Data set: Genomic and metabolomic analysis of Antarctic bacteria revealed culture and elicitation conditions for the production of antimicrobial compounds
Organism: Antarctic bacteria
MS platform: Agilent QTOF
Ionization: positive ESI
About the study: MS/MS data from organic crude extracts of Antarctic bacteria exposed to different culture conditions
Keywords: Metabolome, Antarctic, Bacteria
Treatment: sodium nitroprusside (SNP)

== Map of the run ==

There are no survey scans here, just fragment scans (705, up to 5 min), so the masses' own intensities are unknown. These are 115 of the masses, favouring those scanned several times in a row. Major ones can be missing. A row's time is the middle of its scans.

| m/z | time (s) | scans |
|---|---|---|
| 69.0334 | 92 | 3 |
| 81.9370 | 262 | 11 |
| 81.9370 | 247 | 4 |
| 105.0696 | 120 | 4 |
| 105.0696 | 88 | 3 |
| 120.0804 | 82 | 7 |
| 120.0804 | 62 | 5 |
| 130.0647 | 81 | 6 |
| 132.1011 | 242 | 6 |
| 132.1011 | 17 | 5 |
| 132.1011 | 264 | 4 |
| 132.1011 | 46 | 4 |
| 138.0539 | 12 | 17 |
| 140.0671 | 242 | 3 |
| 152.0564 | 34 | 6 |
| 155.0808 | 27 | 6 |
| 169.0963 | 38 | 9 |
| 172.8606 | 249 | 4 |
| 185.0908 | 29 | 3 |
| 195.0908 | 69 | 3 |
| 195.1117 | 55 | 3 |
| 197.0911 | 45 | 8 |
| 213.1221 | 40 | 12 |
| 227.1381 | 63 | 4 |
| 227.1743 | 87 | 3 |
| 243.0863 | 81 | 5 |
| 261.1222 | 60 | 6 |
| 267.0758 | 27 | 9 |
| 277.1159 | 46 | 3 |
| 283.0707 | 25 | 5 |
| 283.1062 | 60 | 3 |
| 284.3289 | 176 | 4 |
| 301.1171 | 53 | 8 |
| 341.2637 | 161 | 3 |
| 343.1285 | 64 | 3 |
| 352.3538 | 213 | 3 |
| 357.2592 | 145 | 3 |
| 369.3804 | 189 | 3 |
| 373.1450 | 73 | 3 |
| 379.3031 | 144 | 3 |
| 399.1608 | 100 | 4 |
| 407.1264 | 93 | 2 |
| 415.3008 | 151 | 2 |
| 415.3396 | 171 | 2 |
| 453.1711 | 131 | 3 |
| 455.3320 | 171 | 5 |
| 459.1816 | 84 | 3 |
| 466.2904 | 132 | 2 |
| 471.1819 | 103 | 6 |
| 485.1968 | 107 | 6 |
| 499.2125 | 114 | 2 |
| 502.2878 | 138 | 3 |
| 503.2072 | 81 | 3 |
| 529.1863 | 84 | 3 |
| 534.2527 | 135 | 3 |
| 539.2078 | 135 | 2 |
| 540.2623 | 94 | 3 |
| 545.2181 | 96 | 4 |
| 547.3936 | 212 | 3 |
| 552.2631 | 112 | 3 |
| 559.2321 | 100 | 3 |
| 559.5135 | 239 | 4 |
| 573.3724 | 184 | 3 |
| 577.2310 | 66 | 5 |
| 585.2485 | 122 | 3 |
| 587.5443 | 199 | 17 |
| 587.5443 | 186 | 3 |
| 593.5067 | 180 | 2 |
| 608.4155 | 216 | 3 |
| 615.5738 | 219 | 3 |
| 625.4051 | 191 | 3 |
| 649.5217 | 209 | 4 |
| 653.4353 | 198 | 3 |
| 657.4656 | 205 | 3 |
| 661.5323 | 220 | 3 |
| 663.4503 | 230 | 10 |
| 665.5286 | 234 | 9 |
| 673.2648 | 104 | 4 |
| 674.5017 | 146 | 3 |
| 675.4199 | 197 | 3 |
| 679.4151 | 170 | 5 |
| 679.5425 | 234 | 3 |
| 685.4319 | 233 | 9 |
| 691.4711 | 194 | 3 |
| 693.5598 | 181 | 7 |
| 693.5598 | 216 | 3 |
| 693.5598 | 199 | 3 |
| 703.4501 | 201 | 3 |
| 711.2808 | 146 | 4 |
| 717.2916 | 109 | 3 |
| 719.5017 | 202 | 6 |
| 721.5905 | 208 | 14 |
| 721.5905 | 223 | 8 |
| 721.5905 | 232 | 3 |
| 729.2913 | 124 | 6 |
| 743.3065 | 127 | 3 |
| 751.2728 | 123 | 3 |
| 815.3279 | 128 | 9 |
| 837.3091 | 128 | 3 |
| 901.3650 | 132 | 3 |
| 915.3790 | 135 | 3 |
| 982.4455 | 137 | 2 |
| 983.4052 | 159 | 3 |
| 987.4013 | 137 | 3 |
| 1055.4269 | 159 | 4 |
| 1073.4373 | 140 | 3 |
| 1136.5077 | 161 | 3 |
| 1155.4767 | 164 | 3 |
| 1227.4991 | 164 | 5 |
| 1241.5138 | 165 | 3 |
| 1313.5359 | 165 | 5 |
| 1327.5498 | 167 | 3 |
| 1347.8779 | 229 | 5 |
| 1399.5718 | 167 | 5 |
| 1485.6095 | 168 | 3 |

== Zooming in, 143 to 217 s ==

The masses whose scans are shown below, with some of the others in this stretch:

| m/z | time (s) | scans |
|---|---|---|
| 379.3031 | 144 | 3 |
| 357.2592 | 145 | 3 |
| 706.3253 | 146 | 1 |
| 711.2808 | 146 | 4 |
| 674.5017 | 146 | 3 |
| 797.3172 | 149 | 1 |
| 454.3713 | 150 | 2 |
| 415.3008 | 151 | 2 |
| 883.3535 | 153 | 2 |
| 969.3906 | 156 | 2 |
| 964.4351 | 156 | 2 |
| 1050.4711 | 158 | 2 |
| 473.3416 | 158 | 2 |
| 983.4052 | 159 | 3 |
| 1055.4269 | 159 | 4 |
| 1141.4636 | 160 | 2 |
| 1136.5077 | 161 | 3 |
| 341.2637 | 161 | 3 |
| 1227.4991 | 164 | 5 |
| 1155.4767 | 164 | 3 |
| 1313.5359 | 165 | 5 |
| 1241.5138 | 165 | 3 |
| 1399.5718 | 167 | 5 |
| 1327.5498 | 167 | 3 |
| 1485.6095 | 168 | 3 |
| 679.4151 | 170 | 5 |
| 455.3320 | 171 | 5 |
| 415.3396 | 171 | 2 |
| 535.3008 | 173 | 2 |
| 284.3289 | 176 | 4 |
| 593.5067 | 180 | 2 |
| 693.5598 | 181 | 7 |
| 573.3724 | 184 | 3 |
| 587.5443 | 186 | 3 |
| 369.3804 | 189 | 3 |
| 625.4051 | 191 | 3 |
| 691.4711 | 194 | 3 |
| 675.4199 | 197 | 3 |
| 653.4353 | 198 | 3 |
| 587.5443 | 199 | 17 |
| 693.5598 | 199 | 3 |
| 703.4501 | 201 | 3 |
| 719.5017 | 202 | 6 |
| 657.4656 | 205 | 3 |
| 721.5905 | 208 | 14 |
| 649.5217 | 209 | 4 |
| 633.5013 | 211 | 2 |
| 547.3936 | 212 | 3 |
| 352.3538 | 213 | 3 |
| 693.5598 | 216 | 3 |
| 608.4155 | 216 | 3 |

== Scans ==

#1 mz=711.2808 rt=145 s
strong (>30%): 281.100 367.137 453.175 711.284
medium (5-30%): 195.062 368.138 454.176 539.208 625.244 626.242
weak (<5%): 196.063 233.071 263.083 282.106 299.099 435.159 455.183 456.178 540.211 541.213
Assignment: Ion formula C32H48NaO16+; adduct and structure open.
Peaks: m/z 195.062 C8H12NaO4+; m/z 711.284 C32H48NaO16+ (precursor)

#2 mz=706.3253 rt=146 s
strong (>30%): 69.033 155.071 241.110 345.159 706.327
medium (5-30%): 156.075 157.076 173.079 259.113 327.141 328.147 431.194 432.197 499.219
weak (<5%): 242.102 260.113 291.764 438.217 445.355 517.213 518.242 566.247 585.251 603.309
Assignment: Tentative composition C32H52NO16+.
Peaks: m/z 69.033 C4H5O+; m/z 155.071 C8H11O3+; m/z 173.079 C8H13O4+; m/z 242.102 C11H16NO5+; m/z 259.113 C19H15O+; m/z 327.141 C16H23O7+; m/z 431.194 C20H31O10+; m/z 499.219 C24H35O11+; m/z 517.213 C20H37O15+ (loss of C12H15NO); m/z 566.247 C24H40NO14+ (loss of C8H12O2); m/z 706.327 C32H52NO16+ (precursor)

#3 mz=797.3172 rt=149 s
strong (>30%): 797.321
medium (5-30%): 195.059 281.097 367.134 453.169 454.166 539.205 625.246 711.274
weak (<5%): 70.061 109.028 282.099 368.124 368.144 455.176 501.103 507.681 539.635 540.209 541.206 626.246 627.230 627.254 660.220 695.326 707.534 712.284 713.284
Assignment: Ion C36H54NaO18+, likely [M+Na]+ of C36H54O18; structure open. Likely class: Carboxylic acids and derivatives.
Peaks: m/z 109.028 C6H5O2+; m/z 453.169 C20H30NaO10+; m/z 627.254 C28H44NaO14+ (loss of C8H10O4); m/z 711.274 C32H48NaO16+ (loss of C4H6O2); m/z 797.321 C36H54NaO18+ (precursor)
Chance of each structure for C36H54O18 [M+Na]+: CC1CC(=O)OC(C)CC(=O)OC(C)CC(=O)OC(C)CC(=O)OC(C)CC(=O)OC(C)CC(=O)OC(C)CC(=O)OC(C)CC(=O)OC(C)CC(=O)O1 (in silico) (0.18); other (0.82)

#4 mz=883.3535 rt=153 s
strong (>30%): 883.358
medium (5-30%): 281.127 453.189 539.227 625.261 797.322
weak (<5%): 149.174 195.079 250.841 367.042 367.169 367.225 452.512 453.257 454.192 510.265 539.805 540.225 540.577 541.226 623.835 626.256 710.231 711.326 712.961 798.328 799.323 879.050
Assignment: Ion C40H60NaO20+, likely [M+Na]+ of C40H60O20; structure open. Likely class: Carboxylic acids and derivatives. This scan alone may not settle the call.
Peaks: m/z 195.079 C14H11O+; m/z 883.358 C40H60NaO20+ (precursor)
Chance of each structure for C40H60O20 [M+Na]+: CC1CC(=O)OC(C)CC(=O)OC(C)CC(=O)OC(C)CC(=O)OC(C)CC(=O)OC(C)CC(=O)OC(C)CC(=O)OC(C)CC(=O)OC(C)CC(=O)OC(C)CC(=O)O1 (in silico) (0.13); other (0.87)

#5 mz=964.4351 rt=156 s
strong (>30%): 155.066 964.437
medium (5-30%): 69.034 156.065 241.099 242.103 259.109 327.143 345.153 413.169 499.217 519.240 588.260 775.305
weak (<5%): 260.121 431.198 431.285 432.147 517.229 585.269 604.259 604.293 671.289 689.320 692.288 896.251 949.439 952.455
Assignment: Tentative composition C44H70NO22+. Another ion of the same compound would help confirm this.
Peaks: m/z 69.034 C4H5O+; m/z 156.065 C7H10NO3+; m/z 241.099 C19H13+; m/z 259.109 C19H15O+; m/z 327.143 C16H23O7+; m/z 345.153 C16H25O8+; m/z 413.169 C27H25O4+; m/z 431.198 C31H27O2+; m/z 499.217 C24H35O11+; m/z 517.229 C24H37O12+; m/z 585.269 C25H45O15+; m/z 588.260 C27H42NO13+; m/z 604.259 C27H42NO14+; m/z 604.293 C28H46NO13+; m/z 775.305 C35H51O19+ (loss of C9H19NO3); m/z 964.437 C44H70NO22+ (precursor)

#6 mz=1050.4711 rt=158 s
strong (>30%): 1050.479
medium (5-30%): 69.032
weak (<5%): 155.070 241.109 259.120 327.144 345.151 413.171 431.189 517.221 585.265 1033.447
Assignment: Tentative composition C48H76NO24+. Another ion of the same compound would help confirm this.
Peaks: m/z 155.070 C8H11O3+; m/z 327.144 C16H23O7+; m/z 413.171 C27H25O4+; m/z 431.189 C20H31O10+; m/z 585.265 C32H41O10+; m/z 1033.447 C48H73O24+ (loss of NH3); m/z 1050.479 C48H76NO24+ (precursor)

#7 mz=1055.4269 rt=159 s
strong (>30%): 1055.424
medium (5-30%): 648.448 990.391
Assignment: Ion C48H72NaO24+, likely [M+Na]+ of C48H72O24; structure open. Likely class: Carboxylic acids and derivatives. This scan alone may not settle the call.
Chance of each structure for C48H72O24 [M+Na]+: CC1CC(=O)OC(C)CC(=O)OC(C)CC(=O)OC(C)CC(=O)OC(C)CC(=O)OC(C)CC(=O)OC(C)CC(=O)OC(C)CC(=O)OC(C)CC(=O)OC(C)CC(=O)OC(C)CC(=O)OC(C)CC(=O)O1 (in silico) (0.12); other (0.88)

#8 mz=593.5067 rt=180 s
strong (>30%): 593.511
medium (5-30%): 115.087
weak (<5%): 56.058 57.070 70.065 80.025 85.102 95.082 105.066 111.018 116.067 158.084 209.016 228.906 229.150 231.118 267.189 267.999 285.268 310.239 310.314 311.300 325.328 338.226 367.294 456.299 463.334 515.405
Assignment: By mass alone: 115.087 C5H11N2O+, 85.102 C6H13+, 70.065 C4H8N+, 57.070 C4H9+.

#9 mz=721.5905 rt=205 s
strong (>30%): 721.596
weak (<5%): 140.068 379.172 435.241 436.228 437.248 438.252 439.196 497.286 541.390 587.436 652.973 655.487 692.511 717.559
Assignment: Tentative composition C51H77O2+. This scan alone may not settle the call.

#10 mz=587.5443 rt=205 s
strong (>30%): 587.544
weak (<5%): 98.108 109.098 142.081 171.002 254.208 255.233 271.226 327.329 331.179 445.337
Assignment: Ion formula C36H72N2NaO2+; adduct and structure open. Another ion of the same compound would help confirm this.

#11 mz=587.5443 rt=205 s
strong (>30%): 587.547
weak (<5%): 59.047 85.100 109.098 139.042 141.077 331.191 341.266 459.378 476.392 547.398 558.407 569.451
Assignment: Ion formula C36H72N2NaO2+; adduct and structure open. Another ion of the same compound would help confirm this.

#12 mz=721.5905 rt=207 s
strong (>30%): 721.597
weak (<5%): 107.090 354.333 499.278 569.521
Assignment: Tentative composition C51H77O2+. This scan alone may not settle the call.

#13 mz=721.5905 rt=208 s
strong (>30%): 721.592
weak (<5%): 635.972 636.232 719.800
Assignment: Tentative composition C51H77O2+. This scan alone may not settle the call.

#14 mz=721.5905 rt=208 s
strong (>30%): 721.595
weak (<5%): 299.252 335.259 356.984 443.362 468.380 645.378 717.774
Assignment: Tentative composition C51H77O2+. This scan alone may not settle the call.

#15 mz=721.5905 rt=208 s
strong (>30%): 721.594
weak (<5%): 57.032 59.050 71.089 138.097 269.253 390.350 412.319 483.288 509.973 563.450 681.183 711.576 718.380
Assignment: Tentative composition C51H77O2+. This scan alone may not settle the call.

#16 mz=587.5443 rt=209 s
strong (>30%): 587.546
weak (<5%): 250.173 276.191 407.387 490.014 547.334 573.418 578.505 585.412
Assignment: Ion formula C36H72N2NaO2+; adduct and structure open. Another ion of the same compound would help confirm this.

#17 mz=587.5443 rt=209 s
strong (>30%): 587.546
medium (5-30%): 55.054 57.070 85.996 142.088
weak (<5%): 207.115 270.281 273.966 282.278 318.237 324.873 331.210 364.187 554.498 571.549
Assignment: Ion formula C36H72N2NaO2+; adduct and structure open. Likely class: Fatty Acyls. Another ion of the same compound would help confirm this.
Peaks: m/z 55.054 C4H7+; m/z 57.070 C4H9+; m/z 270.281 C17H36NO+; m/z 282.278 C18H36NO+; m/z 318.237 C18H33NNaO2+; m/z 587.546 C36H72N2NaO2+ (precursor)

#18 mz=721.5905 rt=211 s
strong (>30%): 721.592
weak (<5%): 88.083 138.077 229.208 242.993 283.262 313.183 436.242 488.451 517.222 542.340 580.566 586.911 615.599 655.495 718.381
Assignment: Tentative composition C51H77O2+. This scan alone may not settle the call.

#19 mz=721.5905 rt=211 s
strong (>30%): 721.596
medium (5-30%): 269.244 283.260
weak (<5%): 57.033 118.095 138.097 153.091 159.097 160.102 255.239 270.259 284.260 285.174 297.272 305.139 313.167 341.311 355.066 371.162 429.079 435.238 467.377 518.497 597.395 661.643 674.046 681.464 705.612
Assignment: Tentative composition C51H77O2+. This scan alone may not settle the call.

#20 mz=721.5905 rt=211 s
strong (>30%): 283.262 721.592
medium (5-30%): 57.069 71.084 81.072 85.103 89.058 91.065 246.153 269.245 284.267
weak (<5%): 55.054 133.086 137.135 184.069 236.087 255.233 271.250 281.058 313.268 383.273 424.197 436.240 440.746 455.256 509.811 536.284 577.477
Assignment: [M+H]+ of C51H76O2; a weak lead is CC(=CCCC(C)=CCCC(C)CCCC(C)CCCC(C)=CCC1=C(C)C(=O)c2ccccc2C1=O)CCC=C(C)CCC1C(C)=CCCC1(C)C or something close to it. This scan alone may not settle the call.
Peaks: m/z 57.069 C4H9+; m/z 71.084 C5H11+; m/z 269.245 C17H33O2+; m/z 283.262 C18H35O2+; m/z 383.273 C29H35+; m/z 577.477 C43H61+ (loss of C8H16O2); m/z 721.592 C51H77O2+ (precursor)

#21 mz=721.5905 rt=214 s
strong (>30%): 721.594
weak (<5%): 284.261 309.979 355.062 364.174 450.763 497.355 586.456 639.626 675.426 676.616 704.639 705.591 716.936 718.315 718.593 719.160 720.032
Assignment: Tentative composition C51H77O2+. This scan alone may not settle the call.

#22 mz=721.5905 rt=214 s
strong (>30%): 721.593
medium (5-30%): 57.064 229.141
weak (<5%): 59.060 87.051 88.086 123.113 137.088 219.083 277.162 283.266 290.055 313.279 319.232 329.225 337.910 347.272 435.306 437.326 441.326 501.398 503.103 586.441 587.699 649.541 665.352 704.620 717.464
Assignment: Tentative composition C51H77O2+. This scan alone may not settle the call.

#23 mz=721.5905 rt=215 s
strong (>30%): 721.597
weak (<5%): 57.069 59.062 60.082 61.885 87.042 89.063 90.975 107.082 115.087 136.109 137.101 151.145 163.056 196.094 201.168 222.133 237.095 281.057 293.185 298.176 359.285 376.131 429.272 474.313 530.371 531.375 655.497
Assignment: Tentative composition C51H77O2+. This scan alone may not settle the call.

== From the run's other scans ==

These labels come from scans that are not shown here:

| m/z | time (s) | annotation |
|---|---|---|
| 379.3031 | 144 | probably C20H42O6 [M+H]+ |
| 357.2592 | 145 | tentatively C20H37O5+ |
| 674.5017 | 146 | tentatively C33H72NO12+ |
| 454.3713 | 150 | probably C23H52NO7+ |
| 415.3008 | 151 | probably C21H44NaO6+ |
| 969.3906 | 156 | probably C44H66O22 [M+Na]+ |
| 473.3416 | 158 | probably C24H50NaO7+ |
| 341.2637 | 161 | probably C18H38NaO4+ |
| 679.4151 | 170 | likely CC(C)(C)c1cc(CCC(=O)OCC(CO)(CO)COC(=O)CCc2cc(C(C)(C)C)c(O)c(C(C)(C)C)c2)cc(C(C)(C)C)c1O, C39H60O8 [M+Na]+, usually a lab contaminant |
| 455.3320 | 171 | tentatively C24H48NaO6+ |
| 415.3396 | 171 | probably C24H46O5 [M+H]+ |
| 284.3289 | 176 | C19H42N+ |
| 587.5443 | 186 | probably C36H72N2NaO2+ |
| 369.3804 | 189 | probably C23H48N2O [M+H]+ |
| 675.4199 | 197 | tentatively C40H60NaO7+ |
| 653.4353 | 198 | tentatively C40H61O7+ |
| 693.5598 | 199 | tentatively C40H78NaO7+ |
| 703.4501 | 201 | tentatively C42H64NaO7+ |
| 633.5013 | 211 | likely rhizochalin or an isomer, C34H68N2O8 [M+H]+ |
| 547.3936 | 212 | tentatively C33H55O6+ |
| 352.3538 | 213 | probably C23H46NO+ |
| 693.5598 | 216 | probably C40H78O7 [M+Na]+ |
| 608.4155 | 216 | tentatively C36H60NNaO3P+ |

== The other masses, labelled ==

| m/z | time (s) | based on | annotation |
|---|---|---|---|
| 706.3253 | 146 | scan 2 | tentatively C32H52NO16+ |
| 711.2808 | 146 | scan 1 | C32H48NaO16+ |
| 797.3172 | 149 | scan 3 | probably C36H54O18 [M+Na]+ |
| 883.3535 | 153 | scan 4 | probably C40H60O20 [M+Na]+ |
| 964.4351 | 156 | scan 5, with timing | probably [M+NH4]+ of the molecule that gives 969.3906 (C44H66O22) |
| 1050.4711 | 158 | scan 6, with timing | probably [M+NH4]+ of the molecule that gives 1055.4269 (C48H72O24) |
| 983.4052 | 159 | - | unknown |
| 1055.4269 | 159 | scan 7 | probably C48H72O24 [M+Na]+ |
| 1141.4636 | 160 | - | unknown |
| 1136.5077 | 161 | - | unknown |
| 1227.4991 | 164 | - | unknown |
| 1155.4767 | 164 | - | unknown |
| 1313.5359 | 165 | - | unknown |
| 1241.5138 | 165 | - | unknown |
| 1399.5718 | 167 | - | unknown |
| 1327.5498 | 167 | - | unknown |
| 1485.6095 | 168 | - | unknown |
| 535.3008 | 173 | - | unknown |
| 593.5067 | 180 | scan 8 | unknown |
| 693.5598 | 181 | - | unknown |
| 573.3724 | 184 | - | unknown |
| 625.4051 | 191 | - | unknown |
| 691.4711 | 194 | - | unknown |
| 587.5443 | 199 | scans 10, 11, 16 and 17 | probably C36H72N2NaO2+ |
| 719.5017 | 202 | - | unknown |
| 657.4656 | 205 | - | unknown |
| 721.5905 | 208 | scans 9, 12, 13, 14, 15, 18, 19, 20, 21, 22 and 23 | tentatively CC(=CCCC(C)=CCCC(C)CCCC(C)CCCC(C)=CCC1=C(C)C(=O)c2ccccc2C1=O)CCC=C(C)CCC1C(C)=CCCC1(C)C or an isomer, C51H76O2 [M+H]+ |
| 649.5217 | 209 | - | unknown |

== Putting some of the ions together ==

- At 156 s, 2 masses probably come from one molecule, C44H66O22: 969.3906 [M+Na]+ and 964.4351 [M+NH4]+.
- At 159 s, 2 masses probably come from one molecule, C48H72O24: 1055.4269 [M+Na]+ and 1050.4711 [M+NH4]+.